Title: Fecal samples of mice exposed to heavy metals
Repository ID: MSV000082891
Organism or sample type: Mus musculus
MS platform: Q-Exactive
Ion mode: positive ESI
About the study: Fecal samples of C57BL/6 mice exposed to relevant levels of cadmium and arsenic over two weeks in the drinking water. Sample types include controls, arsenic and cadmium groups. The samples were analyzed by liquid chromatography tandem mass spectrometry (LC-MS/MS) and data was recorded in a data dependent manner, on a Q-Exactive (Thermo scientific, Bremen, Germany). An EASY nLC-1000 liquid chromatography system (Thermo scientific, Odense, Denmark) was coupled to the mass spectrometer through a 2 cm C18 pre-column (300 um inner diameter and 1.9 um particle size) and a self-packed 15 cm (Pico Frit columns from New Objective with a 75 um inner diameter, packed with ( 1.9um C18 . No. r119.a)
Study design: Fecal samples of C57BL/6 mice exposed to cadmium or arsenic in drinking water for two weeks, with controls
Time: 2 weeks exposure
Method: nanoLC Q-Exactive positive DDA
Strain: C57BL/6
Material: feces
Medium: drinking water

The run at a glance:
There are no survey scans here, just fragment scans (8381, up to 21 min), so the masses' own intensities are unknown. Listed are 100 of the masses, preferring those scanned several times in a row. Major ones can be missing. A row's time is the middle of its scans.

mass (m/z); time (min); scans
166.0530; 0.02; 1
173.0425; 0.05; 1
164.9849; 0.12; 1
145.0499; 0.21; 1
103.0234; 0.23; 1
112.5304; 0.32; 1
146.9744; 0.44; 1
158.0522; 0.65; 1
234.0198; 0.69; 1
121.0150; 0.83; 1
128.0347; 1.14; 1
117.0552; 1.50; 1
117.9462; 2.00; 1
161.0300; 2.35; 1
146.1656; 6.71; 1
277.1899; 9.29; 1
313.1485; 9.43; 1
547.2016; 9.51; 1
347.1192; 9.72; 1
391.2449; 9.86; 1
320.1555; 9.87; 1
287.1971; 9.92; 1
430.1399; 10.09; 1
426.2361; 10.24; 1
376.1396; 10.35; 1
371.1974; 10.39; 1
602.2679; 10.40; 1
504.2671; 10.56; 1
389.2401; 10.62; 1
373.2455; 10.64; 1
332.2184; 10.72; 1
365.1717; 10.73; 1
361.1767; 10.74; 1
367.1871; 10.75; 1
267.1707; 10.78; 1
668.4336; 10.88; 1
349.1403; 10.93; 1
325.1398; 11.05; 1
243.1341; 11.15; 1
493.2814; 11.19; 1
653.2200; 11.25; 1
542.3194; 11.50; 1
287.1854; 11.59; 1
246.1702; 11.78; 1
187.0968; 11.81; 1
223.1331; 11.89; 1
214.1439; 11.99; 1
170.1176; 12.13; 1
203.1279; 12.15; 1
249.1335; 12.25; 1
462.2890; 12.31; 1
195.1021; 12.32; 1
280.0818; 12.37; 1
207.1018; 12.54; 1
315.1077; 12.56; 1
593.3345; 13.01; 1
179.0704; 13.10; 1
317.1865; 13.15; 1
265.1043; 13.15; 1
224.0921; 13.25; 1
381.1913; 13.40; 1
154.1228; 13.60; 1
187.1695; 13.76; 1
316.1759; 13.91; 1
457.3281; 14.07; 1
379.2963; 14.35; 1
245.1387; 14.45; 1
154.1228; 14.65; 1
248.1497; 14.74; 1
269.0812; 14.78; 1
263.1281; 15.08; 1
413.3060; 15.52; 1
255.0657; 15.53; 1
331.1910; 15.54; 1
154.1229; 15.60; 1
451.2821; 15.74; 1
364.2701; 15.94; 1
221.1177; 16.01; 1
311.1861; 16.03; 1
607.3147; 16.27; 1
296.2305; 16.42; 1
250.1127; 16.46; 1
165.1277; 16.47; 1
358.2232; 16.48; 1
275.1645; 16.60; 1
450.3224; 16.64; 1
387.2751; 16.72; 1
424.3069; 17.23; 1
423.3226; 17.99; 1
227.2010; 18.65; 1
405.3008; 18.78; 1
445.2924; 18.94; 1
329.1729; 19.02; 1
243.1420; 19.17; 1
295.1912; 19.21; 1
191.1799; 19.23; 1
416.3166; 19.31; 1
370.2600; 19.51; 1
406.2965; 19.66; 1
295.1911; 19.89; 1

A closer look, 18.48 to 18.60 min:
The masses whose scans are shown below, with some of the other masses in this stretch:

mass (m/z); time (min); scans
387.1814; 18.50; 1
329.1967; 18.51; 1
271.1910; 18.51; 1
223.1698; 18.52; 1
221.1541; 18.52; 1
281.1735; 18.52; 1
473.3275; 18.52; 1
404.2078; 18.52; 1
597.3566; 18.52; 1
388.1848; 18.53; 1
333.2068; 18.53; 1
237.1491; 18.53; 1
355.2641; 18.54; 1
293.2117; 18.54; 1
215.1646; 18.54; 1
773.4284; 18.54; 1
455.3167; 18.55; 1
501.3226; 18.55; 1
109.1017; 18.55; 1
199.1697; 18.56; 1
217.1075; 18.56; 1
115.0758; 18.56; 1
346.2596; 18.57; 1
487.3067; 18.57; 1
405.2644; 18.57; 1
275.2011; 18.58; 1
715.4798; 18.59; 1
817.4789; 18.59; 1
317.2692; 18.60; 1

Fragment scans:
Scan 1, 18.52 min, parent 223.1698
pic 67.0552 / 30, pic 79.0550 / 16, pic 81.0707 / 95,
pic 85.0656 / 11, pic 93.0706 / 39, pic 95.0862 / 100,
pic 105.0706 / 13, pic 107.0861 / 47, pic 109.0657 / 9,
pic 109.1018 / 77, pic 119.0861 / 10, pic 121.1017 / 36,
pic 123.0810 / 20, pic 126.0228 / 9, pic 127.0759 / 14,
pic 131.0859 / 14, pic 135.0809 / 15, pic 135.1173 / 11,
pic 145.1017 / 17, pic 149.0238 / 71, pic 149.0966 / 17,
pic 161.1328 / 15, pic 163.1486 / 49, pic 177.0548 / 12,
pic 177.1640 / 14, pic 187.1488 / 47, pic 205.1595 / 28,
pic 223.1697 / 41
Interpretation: Ion formula C14H23O2+; adduct and structure open. (p = 1.00).
Fragment ions:
  m/z 67.0552 C5H7+
  m/z 79.0550 C6H7+
  m/z 81.0707 C6H9+
  m/z 85.0656 C5H9O+
  m/z 93.0706 C7H9+
  m/z 95.0862 C7H11+
  m/z 105.0706 C8H9+
  m/z 107.0861 C8H11+
  m/z 109.0657 C7H9O+
  m/z 109.1018 C8H13+
  m/z 119.0861 C9H11+
  m/z 121.1017 C9H13+
  m/z 123.0810 C8H11O+
  m/z 127.0759 C7H11O2+
  m/z 135.0809 C9H11O+
  m/z 135.1173 C10H15+
  m/z 145.1017 C11H13+
  m/z 149.0966 C10H13O+
  m/z 161.1328 C12H17+
  m/z 163.1486 C12H19+
  m/z 177.1640 C13H21+
  m/z 187.1488 C14H19+
  m/z 205.1595 C14H21O+
  m/z 223.1697 precursor

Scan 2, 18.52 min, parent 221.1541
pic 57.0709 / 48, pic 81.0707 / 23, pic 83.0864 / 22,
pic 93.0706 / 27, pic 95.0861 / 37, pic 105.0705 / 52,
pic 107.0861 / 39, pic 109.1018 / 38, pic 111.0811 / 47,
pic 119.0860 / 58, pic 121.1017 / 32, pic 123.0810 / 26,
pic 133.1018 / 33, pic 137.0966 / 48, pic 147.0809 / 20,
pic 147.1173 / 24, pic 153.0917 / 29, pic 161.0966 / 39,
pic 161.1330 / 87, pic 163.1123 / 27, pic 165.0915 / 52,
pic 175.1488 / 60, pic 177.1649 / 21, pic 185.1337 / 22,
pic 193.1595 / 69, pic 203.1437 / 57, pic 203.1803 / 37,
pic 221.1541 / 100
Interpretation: Ion formula C14H21O2+; adduct and structure open. (p = 1.00).
Fragment ions:
  m/z 57.0709 C4H9+
  m/z 81.0707 C6H9+
  m/z 83.0864 C6H11+
  m/z 93.0706 C7H9+
  m/z 95.0861 C7H11+
  m/z 105.0705 C8H9+
  m/z 107.0861 C8H11+
  m/z 109.1018 C8H13+
  m/z 111.0811 C7H11O+
  m/z 119.0860 C9H11+
  m/z 121.1017 C9H13+
  m/z 123.0810 C8H11O+
  m/z 133.1018 C10H13+
  m/z 137.0966 C9H13O+
  m/z 147.0809 C10H11O+
  m/z 147.1173 C11H15+
  m/z 153.0917 C9H13O2+
  m/z 161.0966 C11H13O+
  m/z 161.1330 C12H17+
  m/z 163.1123 C11H15O+
  m/z 165.0915 C10H13O2+
  m/z 175.1488 C13H19+
  m/z 177.1649 C13H21+
  m/z 185.1337 C14H17+
  m/z 193.1595 C13H21O+
  m/z 203.1437 C14H19O+
  m/z 221.1541 precursor

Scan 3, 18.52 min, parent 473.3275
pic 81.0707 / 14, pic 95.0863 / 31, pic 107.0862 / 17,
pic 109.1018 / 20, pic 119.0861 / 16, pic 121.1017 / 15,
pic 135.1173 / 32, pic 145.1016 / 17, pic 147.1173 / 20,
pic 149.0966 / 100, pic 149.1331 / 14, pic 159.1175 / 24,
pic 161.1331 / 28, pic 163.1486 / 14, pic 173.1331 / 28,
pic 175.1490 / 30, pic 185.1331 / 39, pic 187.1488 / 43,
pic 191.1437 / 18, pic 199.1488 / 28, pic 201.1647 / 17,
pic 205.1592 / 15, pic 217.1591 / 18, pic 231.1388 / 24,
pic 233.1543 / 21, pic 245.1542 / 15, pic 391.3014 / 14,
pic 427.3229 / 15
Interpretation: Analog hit: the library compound | C=C(C)C1CCC2(C(=O)O)CCC3(C)C(CCC4C5(C)CCC(=O)C(C)(C)C5C(O)CC43C)C12 | [M+H]+ | delta +1.9793 | +O -CH2. (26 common, 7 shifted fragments) Formula C29H44O5, [M+H]+. The link is tentative.
Fragment ions:
  m/z 81.0707 C6H9+
  m/z 95.0863 C7H11+
  m/z 107.0862 C8H11+
  m/z 109.1018 C8H13+
  m/z 119.0861 C9H11+
  m/z 121.1017 C9H13+
  m/z 135.1173 C10H15+
  m/z 145.1016 C11H13+
  m/z 147.1173 C11H15+
  m/z 149.0966 C10H13O+
  m/z 149.1331 C11H17+
  m/z 159.1175 C12H15+
  m/z 161.1331 C12H17+
  m/z 163.1486 C12H19+
  m/z 173.1331 C13H17+
  m/z 175.1490 C13H19+
  m/z 185.1331 C14H17+
  m/z 187.1488 C14H19+
  m/z 191.1437 C13H19O+
  m/z 199.1488 C15H19+
  m/z 201.1647 C15H21+
  m/z 205.1592 C14H21O+
  m/z 217.1591 C15H21O+
  m/z 233.1543 C15H21O2+
  m/z 391.3014 C28H39O+

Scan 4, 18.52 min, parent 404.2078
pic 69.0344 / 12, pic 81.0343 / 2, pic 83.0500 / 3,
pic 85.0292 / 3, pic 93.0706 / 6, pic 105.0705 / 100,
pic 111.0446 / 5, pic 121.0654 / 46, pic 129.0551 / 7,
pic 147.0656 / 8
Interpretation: C22H30NO6+; most likely C22H26O6 as [M+NH4]+. No structure assigned. (p = 0.98).
Structure candidates for C22H26O6 [M+NH4]+, most likely first:
  47% Cc1ccc(C2OC3COC(c4ccc(C)cc4)OC3C(C(O)CO)O2)cc1
  9% Cc1ccc(C2OCC(C(O)C(O)C3COC(c4ccc(C)cc4)O3)O2)cc1
  4% Cc1ccccc1C1OC2COC(c3ccccc3C)OC2C(C(O)CO)O1
  3% Cc1ccc(C2OCC(C3OC(c4ccc(C)cc4)OC3C(O)CO)O2)cc1
  37% something else
Fragment ions:
  m/z 69.0344 C4H5O+
  m/z 93.0706 C7H9+
  m/z 105.0705 C8H9+
  m/z 111.0446 C6H7O2+
  m/z 121.0654 C8H9O+
  m/z 129.0551 C6H9O3+
  m/z 147.0656 C6H11O4+

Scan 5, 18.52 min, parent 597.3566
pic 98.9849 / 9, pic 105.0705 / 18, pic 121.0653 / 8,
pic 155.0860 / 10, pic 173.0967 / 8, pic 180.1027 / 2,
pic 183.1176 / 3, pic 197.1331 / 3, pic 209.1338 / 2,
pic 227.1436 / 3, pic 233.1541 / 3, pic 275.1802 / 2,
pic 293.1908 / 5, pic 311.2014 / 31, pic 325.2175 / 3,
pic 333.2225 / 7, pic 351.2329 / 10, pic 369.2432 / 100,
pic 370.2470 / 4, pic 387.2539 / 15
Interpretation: By mass alone: 155.0860 C12H11+, 121.0653 C8H9O+, 105.0705 C8H9+. Formula candidates: C37H50NaO5+, score 0.08.

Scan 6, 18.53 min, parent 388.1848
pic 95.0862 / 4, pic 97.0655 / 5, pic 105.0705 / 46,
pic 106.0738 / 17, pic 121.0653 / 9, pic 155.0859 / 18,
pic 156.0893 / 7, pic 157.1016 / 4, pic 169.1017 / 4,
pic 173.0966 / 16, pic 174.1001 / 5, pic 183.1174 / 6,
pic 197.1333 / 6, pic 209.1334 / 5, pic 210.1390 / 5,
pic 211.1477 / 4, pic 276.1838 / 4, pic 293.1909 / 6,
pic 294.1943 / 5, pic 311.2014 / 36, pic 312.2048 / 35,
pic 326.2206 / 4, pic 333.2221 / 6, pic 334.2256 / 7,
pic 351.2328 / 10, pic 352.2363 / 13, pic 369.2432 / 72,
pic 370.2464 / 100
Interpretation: Tentative composition C22H27O6+. The selected precursor is its M+1 isotope peak.

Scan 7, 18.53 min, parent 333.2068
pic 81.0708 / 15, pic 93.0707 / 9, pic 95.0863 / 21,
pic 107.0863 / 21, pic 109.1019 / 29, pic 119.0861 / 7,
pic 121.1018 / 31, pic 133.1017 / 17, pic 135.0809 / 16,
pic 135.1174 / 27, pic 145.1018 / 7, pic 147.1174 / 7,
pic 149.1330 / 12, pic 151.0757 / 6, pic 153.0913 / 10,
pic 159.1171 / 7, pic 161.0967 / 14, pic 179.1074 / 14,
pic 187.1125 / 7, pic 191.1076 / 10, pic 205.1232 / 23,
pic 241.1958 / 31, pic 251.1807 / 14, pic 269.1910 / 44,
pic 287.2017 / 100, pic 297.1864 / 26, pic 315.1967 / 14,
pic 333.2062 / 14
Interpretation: C20H29O4+; most likely C20H28O4 as [M+H]+. No structure assigned. (p = 0.93).
Fragment ions:
  m/z 81.0708 C6H9+
  m/z 93.0707 C7H9+
  m/z 95.0863 C7H11+
  m/z 107.0863 C8H11+
  m/z 109.1019 C8H13+
  m/z 119.0861 C9H11+
  m/z 121.1018 C9H13+
  m/z 133.1017 C10H13+
  m/z 135.0809 C9H11O+
  m/z 135.1174 C10H15+
  m/z 145.1018 C11H13+
  m/z 147.1174 C11H15+
  m/z 149.1330 C11H17+
  m/z 151.0757 C9H11O2+
  m/z 153.0913 C9H13O2+
  m/z 159.1171 C12H15+
  m/z 161.0967 C11H13O+
  m/z 179.1074 C11H15O2+
  m/z 187.1125 C13H15O+
  m/z 191.1076 C12H15O2+
  m/z 205.1232 C13H17O2+
  m/z 241.1958 C18H25+
  m/z 251.1807 C19H23+
  m/z 269.1910 C19H25O+
  m/z 287.2017 C19H27O2+
  m/z 297.1864 C20H25O2+
  m/z 315.1967 C20H27O3+
  m/z 333.2062 precursor

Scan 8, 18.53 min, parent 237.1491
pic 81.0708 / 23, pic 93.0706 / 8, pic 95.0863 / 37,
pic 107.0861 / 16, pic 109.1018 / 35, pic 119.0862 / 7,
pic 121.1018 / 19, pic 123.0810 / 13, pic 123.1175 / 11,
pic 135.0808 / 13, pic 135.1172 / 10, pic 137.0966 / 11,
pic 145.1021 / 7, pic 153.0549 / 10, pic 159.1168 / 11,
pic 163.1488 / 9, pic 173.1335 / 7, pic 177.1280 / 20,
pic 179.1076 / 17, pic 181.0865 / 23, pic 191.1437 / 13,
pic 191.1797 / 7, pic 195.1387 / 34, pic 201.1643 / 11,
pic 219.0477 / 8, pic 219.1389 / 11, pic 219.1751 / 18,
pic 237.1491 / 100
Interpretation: Ion formula C14H21O3+; adduct and structure open. (p = 0.99).
Fragment ions:
  m/z 81.0708 C6H9+
  m/z 93.0706 C7H9+
  m/z 95.0863 C7H11+
  m/z 107.0861 C8H11+
  m/z 109.1018 C8H13+
  m/z 119.0862 C9H11+
  m/z 121.1018 C9H13+
  m/z 123.0810 C8H11O+
  m/z 123.1175 C9H15+
  m/z 135.0808 C9H11O+
  m/z 135.1172 C10H15+
  m/z 137.0966 C9H13O+
  m/z 145.1021 C11H13+
  m/z 153.0549 C8H9O3+
  m/z 159.1168 C12H15+
  m/z 163.1488 C12H19+
  m/z 173.1335 C13H17+
  m/z 177.1280 C12H17O+
  m/z 179.1076 C11H15O2+
  m/z 181.0865 C10H13O3+
  m/z 191.1437 C13H19O+
  m/z 195.1387 C12H19O2+
  m/z 219.1389 C14H19O2+
  m/z 237.1491 precursor

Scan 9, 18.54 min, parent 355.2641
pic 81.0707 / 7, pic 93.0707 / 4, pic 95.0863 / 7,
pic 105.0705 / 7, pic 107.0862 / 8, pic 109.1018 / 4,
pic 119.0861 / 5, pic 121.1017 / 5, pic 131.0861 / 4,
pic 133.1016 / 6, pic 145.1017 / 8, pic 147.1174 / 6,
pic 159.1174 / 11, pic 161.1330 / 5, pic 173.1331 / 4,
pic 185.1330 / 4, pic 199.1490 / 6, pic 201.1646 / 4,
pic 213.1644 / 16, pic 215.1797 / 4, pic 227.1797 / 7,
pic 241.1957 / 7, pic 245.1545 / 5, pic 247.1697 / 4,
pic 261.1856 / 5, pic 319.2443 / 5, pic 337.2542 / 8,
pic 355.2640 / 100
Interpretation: Ion formula C24H35O2+; adduct and structure open. Possibly formed in the source. (p = 1.00).
Fragment ions:
  m/z 81.0707 C6H9+
  m/z 93.0707 C7H9+
  m/z 95.0863 C7H11+
  m/z 105.0705 C8H9+
  m/z 107.0862 C8H11+
  m/z 109.1018 C8H13+
  m/z 119.0861 C9H11+
  m/z 121.1017 C9H13+
  m/z 131.0861 C10H11+
  m/z 133.1016 C10H13+
  m/z 145.1017 C11H13+
  m/z 147.1174 C11H15+
  m/z 159.1174 C12H15+
  m/z 161.1330 C12H17+
  m/z 173.1331 C13H17+
  m/z 185.1330 C14H17+
  m/z 199.1490 C15H19+
  m/z 201.1646 C15H21+
  m/z 213.1644 C16H21+
  m/z 215.1797 C16H23+
  m/z 227.1797 C17H23+
  m/z 241.1957 C18H25+
  m/z 245.1545 C16H21O2+
  m/z 247.1697 C16H23O2+
  m/z 261.1856 C17H25O2+
  m/z 319.2443 C24H31+
  m/z 337.2542 C24H33O+
  m/z 355.2640 precursor

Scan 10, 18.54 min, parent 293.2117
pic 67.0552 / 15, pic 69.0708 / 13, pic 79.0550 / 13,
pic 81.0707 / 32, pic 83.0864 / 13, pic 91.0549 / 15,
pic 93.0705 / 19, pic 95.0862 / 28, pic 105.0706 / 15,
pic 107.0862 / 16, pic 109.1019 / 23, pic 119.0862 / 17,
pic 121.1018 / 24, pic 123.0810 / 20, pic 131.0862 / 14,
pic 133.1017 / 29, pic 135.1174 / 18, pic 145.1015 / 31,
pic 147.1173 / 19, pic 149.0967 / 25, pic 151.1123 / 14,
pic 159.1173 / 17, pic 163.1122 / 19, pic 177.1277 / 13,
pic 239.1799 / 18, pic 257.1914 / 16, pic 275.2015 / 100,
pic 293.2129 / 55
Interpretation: Ion formula C18H29O3+; adduct and structure open. Possibly formed in the source. (p = 1.00).
Fragment ions:
  m/z 67.0552 C5H7+
  m/z 69.0708 C5H9+
  m/z 79.0550 C6H7+
  m/z 81.0707 C6H9+
  m/z 83.0864 C6H11+
  m/z 91.0549 C7H7+
  m/z 93.0705 C7H9+
  m/z 95.0862 C7H11+
  m/z 105.0706 C8H9+
  m/z 107.0862 C8H11+
  m/z 109.1019 C8H13+
  m/z 119.0862 C9H11+
  m/z 121.1018 C9H13+
  m/z 123.0810 C8H11O+
  m/z 131.0862 C10H11+
  m/z 133.1017 C10H13+
  m/z 135.1174 C10H15+
  m/z 145.1015 C11H13+
  m/z 147.1173 C11H15+
  m/z 149.0967 C10H13O+
  m/z 151.1123 C10H15O+
  m/z 159.1173 C12H15+
  m/z 163.1122 C11H15O+
  m/z 177.1277 C12H17O+
  m/z 239.1799 C18H23+
  m/z 257.1914 C18H25O+
  m/z 275.2015 C18H27O2+
  m/z 293.2129 precursor

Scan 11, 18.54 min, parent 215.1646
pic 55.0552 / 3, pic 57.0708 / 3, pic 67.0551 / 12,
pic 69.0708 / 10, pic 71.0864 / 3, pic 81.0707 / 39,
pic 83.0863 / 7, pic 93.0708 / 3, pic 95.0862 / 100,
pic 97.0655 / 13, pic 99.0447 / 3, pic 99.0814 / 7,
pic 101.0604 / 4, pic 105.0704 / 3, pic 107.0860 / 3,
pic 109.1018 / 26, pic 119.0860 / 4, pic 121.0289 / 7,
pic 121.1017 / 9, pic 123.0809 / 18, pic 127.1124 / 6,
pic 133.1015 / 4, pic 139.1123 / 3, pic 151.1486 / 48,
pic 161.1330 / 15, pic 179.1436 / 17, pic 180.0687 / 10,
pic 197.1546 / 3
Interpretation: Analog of 3-Hydroxydecanoic acid (CCCCCCCC(O)CC(=O)O); mass difference +26.0157, +C2H2. 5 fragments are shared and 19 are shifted. So [M+H]+ of C12H22O3. The formula is firmer than the structure.
Fragment ions:
  m/z 55.0552 C4H7+
  m/z 57.0708 C4H9+
  m/z 67.0551 C5H7+
  m/z 69.0708 C5H9+
  m/z 71.0864 C5H11+
  m/z 81.0707 C6H9+
  m/z 83.0863 C6H11+
  m/z 93.0708 C7H9+
  m/z 95.0862 C7H11+
  m/z 97.0655 C6H9O+
  m/z 99.0447 C5H7O2+
  m/z 99.0814 C6H11O+
  m/z 101.0604 C5H9O2+
  m/z 105.0704 C8H9+
  m/z 107.0860 C8H11+
  m/z 109.1018 C8H13+
  m/z 119.0860 C9H11+
  m/z 121.1017 C9H13+
  m/z 133.1015 C10H13+
  m/z 161.1330 C12H17+
  m/z 179.1436 C12H19O+

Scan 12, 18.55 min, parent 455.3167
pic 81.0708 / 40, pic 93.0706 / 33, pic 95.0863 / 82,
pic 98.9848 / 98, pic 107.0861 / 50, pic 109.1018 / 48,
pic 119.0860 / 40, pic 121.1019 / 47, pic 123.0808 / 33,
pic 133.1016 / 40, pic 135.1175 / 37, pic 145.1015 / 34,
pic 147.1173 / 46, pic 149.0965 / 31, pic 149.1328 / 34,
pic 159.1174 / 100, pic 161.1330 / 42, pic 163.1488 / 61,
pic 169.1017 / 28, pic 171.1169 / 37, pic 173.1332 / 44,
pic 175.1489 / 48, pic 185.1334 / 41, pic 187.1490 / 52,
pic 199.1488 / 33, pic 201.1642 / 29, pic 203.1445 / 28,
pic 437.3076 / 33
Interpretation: Ion formula C29H43O4+; adduct and structure open. (p = 1.00).
Fragment ions:
  m/z 81.0708 C6H9+
  m/z 93.0706 C7H9+
  m/z 95.0863 C7H11+
  m/z 107.0861 C8H11+
  m/z 109.1018 C8H13+
  m/z 119.0860 C9H11+
  m/z 121.1019 C9H13+
  m/z 123.0808 C8H11O+
  m/z 133.1016 C10H13+
  m/z 135.1175 C10H15+
  m/z 145.1015 C11H13+
  m/z 147.1173 C11H15+
  m/z 149.0965 C10H13O+
  m/z 149.1328 C11H17+
  m/z 159.1174 C12H15+
  m/z 161.1330 C12H17+
  m/z 163.1488 C12H19+
  m/z 169.1017 C13H13+
  m/z 171.1169 C13H15+
  m/z 173.1332 C13H17+
  m/z 175.1489 C13H19+
  m/z 185.1334 C14H17+
  m/z 187.1490 C14H19+
  m/z 199.1488 C15H19+
  m/z 201.1642 C15H21+
  m/z 203.1445 C14H19O+
  m/z 437.3076 C29H41O3+

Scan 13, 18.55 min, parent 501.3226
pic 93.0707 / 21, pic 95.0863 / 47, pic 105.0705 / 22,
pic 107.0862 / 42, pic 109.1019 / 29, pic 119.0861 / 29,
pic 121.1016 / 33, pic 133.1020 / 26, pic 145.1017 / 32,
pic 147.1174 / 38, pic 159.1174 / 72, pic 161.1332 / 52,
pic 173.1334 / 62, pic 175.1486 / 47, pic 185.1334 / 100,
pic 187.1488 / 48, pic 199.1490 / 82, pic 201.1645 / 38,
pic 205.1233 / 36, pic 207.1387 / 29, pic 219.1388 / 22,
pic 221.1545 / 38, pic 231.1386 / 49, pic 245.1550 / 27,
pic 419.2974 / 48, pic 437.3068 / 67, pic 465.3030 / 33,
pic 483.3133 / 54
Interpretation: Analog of ilexgeninA (CC1CCC2(C(=O)O)CCC3(C)C(=CCC4C5(C)CCC(O)C(C)(C(=O)O)C5CCC43C)C2C1(C)O); mass difference -2.0157, -H2. 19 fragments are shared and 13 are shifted. Likely C30H44O6, observed as [M+H]+. The formula is firmer than the structure.
Fragment ions:
  m/z 93.0707 C7H9+
  m/z 95.0863 C7H11+
  m/z 105.0705 C8H9+
  m/z 107.0862 C8H11+
  m/z 109.1019 C8H13+
  m/z 119.0861 C9H11+
  m/z 121.1016 C9H13+
  m/z 133.1020 C10H13+
  m/z 145.1017 C11H13+
  m/z 147.1174 C11H15+
  m/z 159.1174 C12H15+
  m/z 161.1332 C12H17+
  m/z 173.1334 C13H17+
  m/z 175.1486 C13H19+
  m/z 185.1334 C14H17+
  m/z 187.1488 C14H19+
  m/z 199.1490 C15H19+
  m/z 201.1645 C15H21+
  m/z 219.1388 C14H19O2+
  m/z 221.1545 C14H21O2+
  m/z 245.1550 C16H21O2+
  m/z 419.2974 C29H39O2+
  m/z 437.3068 C29H41O3+
  m/z 465.3030 C30H41O4+
  m/z 483.3133 C30H43O5+

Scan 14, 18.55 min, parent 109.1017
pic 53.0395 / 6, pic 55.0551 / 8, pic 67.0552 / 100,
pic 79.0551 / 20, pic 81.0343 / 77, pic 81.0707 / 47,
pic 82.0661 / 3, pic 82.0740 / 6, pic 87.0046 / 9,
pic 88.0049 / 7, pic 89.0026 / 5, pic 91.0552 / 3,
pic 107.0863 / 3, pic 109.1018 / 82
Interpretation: Ion formula C8H13+; adduct and structure open. (p = 0.97).
Fragment ions:
  m/z 53.0395 C4H5+
  m/z 55.0551 C4H7+
  m/z 67.0552 C5H7+
  m/z 79.0551 C6H7+
  m/z 81.0707 C6H9+
  m/z 109.1018 precursor

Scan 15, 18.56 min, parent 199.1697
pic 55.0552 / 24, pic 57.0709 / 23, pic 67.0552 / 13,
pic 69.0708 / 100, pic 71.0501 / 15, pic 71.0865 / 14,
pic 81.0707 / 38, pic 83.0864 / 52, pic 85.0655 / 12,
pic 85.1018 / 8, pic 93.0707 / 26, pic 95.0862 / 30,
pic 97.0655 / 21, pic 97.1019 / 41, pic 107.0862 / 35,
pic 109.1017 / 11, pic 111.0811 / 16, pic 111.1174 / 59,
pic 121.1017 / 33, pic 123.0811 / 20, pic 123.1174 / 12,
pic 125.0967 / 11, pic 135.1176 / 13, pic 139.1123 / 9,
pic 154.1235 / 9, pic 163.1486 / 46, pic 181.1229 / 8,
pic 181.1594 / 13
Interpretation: C12H23O2+; most likely C12H22O2 as [M+H]+. No structure assigned. (p = 0.96).
Structure candidates for C12H22O2 [M+H]+, most likely first:
  6% 5-Dodecanolide, CCCCCCCC1CCCC(=O)O1
  4% oct-7-enyl 2-methylpropanoate, C=CCCCCCCOC(=O)C(C)C
  90% something else
Fragment ions:
  m/z 55.0552 C4H7+
  m/z 57.0709 C4H9+
  m/z 67.0552 C5H7+
  m/z 69.0708 C5H9+
  m/z 71.0501 C4H7O+
  m/z 71.0865 C5H11+
  m/z 81.0707 C6H9+
  m/z 83.0864 C6H11+
  m/z 85.0655 C5H9O+
  m/z 85.1018 C6H13+
  m/z 93.0707 C7H9+
  m/z 95.0862 C7H11+
  m/z 97.0655 C6H9O+
  m/z 97.1019 C7H13+
  m/z 107.0862 C8H11+
  m/z 109.1017 C8H13+
  m/z 111.0811 C7H11O+
  m/z 111.1174 C8H15+
  m/z 121.1017 C9H13+
  m/z 123.1174 C9H15+
  m/z 125.0967 C8H13O+
  m/z 135.1176 C10H15+
  m/z 139.1123 C9H15O+
  m/z 163.1486 C12H19+
  m/z 181.1594 C12H21O+

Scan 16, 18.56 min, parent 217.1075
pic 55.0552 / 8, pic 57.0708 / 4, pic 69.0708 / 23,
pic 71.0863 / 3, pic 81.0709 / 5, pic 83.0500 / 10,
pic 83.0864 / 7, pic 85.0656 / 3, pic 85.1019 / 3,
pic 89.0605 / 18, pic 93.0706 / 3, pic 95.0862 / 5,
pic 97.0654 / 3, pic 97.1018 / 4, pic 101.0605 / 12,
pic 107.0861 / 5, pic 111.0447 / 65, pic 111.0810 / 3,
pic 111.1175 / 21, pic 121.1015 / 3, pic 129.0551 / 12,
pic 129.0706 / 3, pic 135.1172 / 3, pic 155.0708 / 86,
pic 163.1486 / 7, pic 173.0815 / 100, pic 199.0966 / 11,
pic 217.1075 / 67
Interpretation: Tentative composition C10H17O5+. (p = 0.82).
Fragment ions:
  m/z 55.0552 C4H7+
  m/z 69.0708 C5H9+
  m/z 81.0709 C6H9+
  m/z 83.0500 C5H7O+
  m/z 83.0864 C6H11+
  m/z 89.0605 C4H9O2+
  m/z 95.0862 C7H11+
  m/z 97.1018 C7H13+
  m/z 101.0605 C5H9O2+
  m/z 107.0861 C8H11+
  m/z 111.0447 C6H7O2+
  m/z 111.1175 C8H15+
  m/z 129.0551 C6H9O3+
  m/z 155.0708 C8H11O3+
  m/z 173.0815 C8H13O4+
  m/z 199.0966 C10H15O4+
  m/z 217.1075 precursor

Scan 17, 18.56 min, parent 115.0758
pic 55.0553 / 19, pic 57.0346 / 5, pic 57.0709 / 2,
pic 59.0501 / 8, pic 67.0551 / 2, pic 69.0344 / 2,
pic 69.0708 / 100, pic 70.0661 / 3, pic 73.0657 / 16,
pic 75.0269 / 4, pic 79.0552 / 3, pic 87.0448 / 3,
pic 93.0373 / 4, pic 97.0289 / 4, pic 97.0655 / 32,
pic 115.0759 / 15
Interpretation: C6H11O2+; most likely C6H10O2 as [M+H]+. No structure assigned. (p = 0.99).
Fragment ions:
  m/z 55.0553 C4H7+
  m/z 57.0346 C3H5O+
  m/z 59.0501 C3H7O+
  m/z 69.0708 C5H9+
  m/z 73.0657 C4H9O+
  m/z 97.0655 C6H9O+
  m/z 115.0759 precursor

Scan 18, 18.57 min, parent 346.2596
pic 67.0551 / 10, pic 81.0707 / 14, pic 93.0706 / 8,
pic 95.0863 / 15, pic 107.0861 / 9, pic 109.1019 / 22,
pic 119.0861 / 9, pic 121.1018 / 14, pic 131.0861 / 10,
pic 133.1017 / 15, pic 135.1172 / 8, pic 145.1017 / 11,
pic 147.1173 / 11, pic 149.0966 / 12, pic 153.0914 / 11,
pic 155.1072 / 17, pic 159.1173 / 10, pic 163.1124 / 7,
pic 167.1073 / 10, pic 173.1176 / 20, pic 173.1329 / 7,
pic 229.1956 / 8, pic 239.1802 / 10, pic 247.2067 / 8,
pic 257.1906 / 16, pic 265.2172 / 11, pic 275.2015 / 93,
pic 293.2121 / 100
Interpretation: C18H36NO5+; most likely C18H32O5 as [M+NH4]+. No structure assigned. (p = 0.94).
Fragment ions:
  m/z 67.0551 C5H7+
  m/z 81.0707 C6H9+
  m/z 93.0706 C7H9+
  m/z 95.0863 C7H11+
  m/z 107.0861 C8H11+
  m/z 109.1019 C8H13+
  m/z 119.0861 C9H11+
  m/z 121.1018 C9H13+
  m/z 131.0861 C10H11+
  m/z 133.1017 C10H13+
  m/z 135.1172 C10H15+
  m/z 145.1017 C11H13+
  m/z 147.1173 C11H15+
  m/z 149.0966 C10H13O+
  m/z 153.0914 C9H13O2+
  m/z 155.1072 C9H15O2+
  m/z 159.1173 C12H15+
  m/z 163.1124 C11H15O+
  m/z 167.1073 C10H15O2+
  m/z 173.1176 C9H17O3+
  m/z 173.1329 C13H17+
  m/z 229.1956 C17H25+
  m/z 247.2067 C17H27O+
  m/z 257.1906 C18H25O+
  m/z 265.2172 C17H29O2+
  m/z 275.2015 C18H27O2+
  m/z 293.2121 C18H29O3+

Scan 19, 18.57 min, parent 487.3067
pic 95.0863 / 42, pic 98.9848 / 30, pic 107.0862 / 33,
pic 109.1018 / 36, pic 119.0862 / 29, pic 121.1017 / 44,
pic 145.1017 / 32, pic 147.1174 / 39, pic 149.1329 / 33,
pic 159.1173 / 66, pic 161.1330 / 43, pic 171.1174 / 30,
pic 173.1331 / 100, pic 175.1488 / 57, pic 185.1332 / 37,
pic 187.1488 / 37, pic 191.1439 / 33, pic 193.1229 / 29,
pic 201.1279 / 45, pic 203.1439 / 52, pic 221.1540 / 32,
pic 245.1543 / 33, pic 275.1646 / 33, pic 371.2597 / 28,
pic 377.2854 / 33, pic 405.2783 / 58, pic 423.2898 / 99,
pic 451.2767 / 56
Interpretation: Ion formula C29H43O6+; adduct and structure open. (p = 0.99).
Fragment ions:
  m/z 95.0863 C7H11+
  m/z 107.0862 C8H11+
  m/z 109.1018 C8H13+
  m/z 119.0862 C9H11+
  m/z 121.1017 C9H13+
  m/z 145.1017 C11H13+
  m/z 147.1174 C11H15+
  m/z 149.1329 C11H17+
  m/z 159.1173 C12H15+
  m/z 161.1330 C12H17+
  m/z 171.1174 C13H15+
  m/z 173.1331 C13H17+
  m/z 175.1488 C13H19+
  m/z 185.1332 C14H17+
  m/z 187.1488 C14H19+
  m/z 191.1439 C13H19O+
  m/z 193.1229 C12H17O2+
  m/z 201.1279 C14H17O+
  m/z 203.1439 C14H19O+
  m/z 221.1540 C14H21O2+
  m/z 245.1543 C16H21O2+
  m/z 275.1646 C17H23O3+
  m/z 371.2597 C24H35O3+
  m/z 377.2854 C27H37O+

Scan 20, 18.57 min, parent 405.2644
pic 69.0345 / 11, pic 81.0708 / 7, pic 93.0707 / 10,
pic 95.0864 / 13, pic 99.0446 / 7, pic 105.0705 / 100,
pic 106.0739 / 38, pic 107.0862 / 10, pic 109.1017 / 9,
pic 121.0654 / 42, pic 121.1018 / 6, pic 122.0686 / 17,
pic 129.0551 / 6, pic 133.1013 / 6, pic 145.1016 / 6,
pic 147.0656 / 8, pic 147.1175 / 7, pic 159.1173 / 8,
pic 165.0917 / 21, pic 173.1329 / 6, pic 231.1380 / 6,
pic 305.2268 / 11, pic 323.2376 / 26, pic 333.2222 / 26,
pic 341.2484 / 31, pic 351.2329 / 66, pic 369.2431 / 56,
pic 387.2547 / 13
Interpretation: Ion formula C24H37O5+; adduct and structure open. (p = 1.00).
Fragment ions:
  m/z 69.0345 C4H5O+
  m/z 81.0708 C6H9+
  m/z 93.0707 C7H9+
  m/z 95.0864 C7H11+
  m/z 99.0446 C5H7O2+
  m/z 105.0705 C8H9+
  m/z 107.0862 C8H11+
  m/z 109.1017 C8H13+
  m/z 121.0654 C8H9O+
  m/z 121.1018 C9H13+
  m/z 129.0551 C6H9O3+
  m/z 133.1013 C10H13+
  m/z 145.1016 C11H13+
  m/z 147.0656 C6H11O4+
  m/z 147.1175 C11H15+
  m/z 159.1173 C12H15+
  m/z 165.0917 C10H13O2+
  m/z 173.1329 C13H17+
  m/z 305.2268 C23H29+
  m/z 323.2376 C23H31O+
  m/z 333.2222 C24H29O+
  m/z 341.2484 C23H33O2+
  m/z 351.2329 C24H31O2+
  m/z 369.2431 C24H33O3+
  m/z 387.2547 C24H35O4+

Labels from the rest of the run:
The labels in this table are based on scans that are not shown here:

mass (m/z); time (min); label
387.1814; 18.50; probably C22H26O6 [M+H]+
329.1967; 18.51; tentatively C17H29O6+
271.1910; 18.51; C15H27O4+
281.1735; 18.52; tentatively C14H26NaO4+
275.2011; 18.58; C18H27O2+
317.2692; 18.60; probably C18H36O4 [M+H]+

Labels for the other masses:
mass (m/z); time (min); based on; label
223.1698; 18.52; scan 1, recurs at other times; C14H23O2+ (perhaps background, or a peak's tail)
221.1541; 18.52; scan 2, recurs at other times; C14H21O2+ (perhaps background, or a peak's tail)
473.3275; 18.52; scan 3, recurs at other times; probably C29H44O5 [M+H]+ (perhaps background, or a peak's tail)
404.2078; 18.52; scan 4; probably C22H26O6 [M+NH4]+
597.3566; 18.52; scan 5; unassigned
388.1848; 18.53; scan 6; perhaps an isotope peak of C22H27O6+
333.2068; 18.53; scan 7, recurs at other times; probably C20H28O4 [M+H]+ (perhaps background, or a peak's tail)
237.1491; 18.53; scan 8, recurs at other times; C14H21O3+ (perhaps background, or a peak's tail)
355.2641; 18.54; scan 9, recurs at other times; C24H35O2+ (perhaps background, or a peak's tail)
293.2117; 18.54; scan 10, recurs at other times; C18H29O3+ (perhaps background, or a peak's tail)
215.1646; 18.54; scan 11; probably C12H22O3 [M+H]+
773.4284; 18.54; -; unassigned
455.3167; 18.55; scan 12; C29H43O4+
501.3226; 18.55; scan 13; probably C30H44O6 [M+H]+
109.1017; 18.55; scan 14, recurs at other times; C8H13+ (perhaps background, or a peak's tail)
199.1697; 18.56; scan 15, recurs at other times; probably C12H22O2 [M+H]+ (perhaps background, or a peak's tail)
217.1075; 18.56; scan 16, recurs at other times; tentatively C10H17O5+ (perhaps background, or a peak's tail)
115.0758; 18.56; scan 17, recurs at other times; probably C6H10O2 [M+H]+ (perhaps background, or a peak's tail)
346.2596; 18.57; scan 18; probably C18H32O5 [M+NH4]+
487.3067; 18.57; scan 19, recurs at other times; C29H43O6+ (perhaps background, or a peak's tail)
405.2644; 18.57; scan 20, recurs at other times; C24H37O5+ (perhaps background, or a peak's tail)
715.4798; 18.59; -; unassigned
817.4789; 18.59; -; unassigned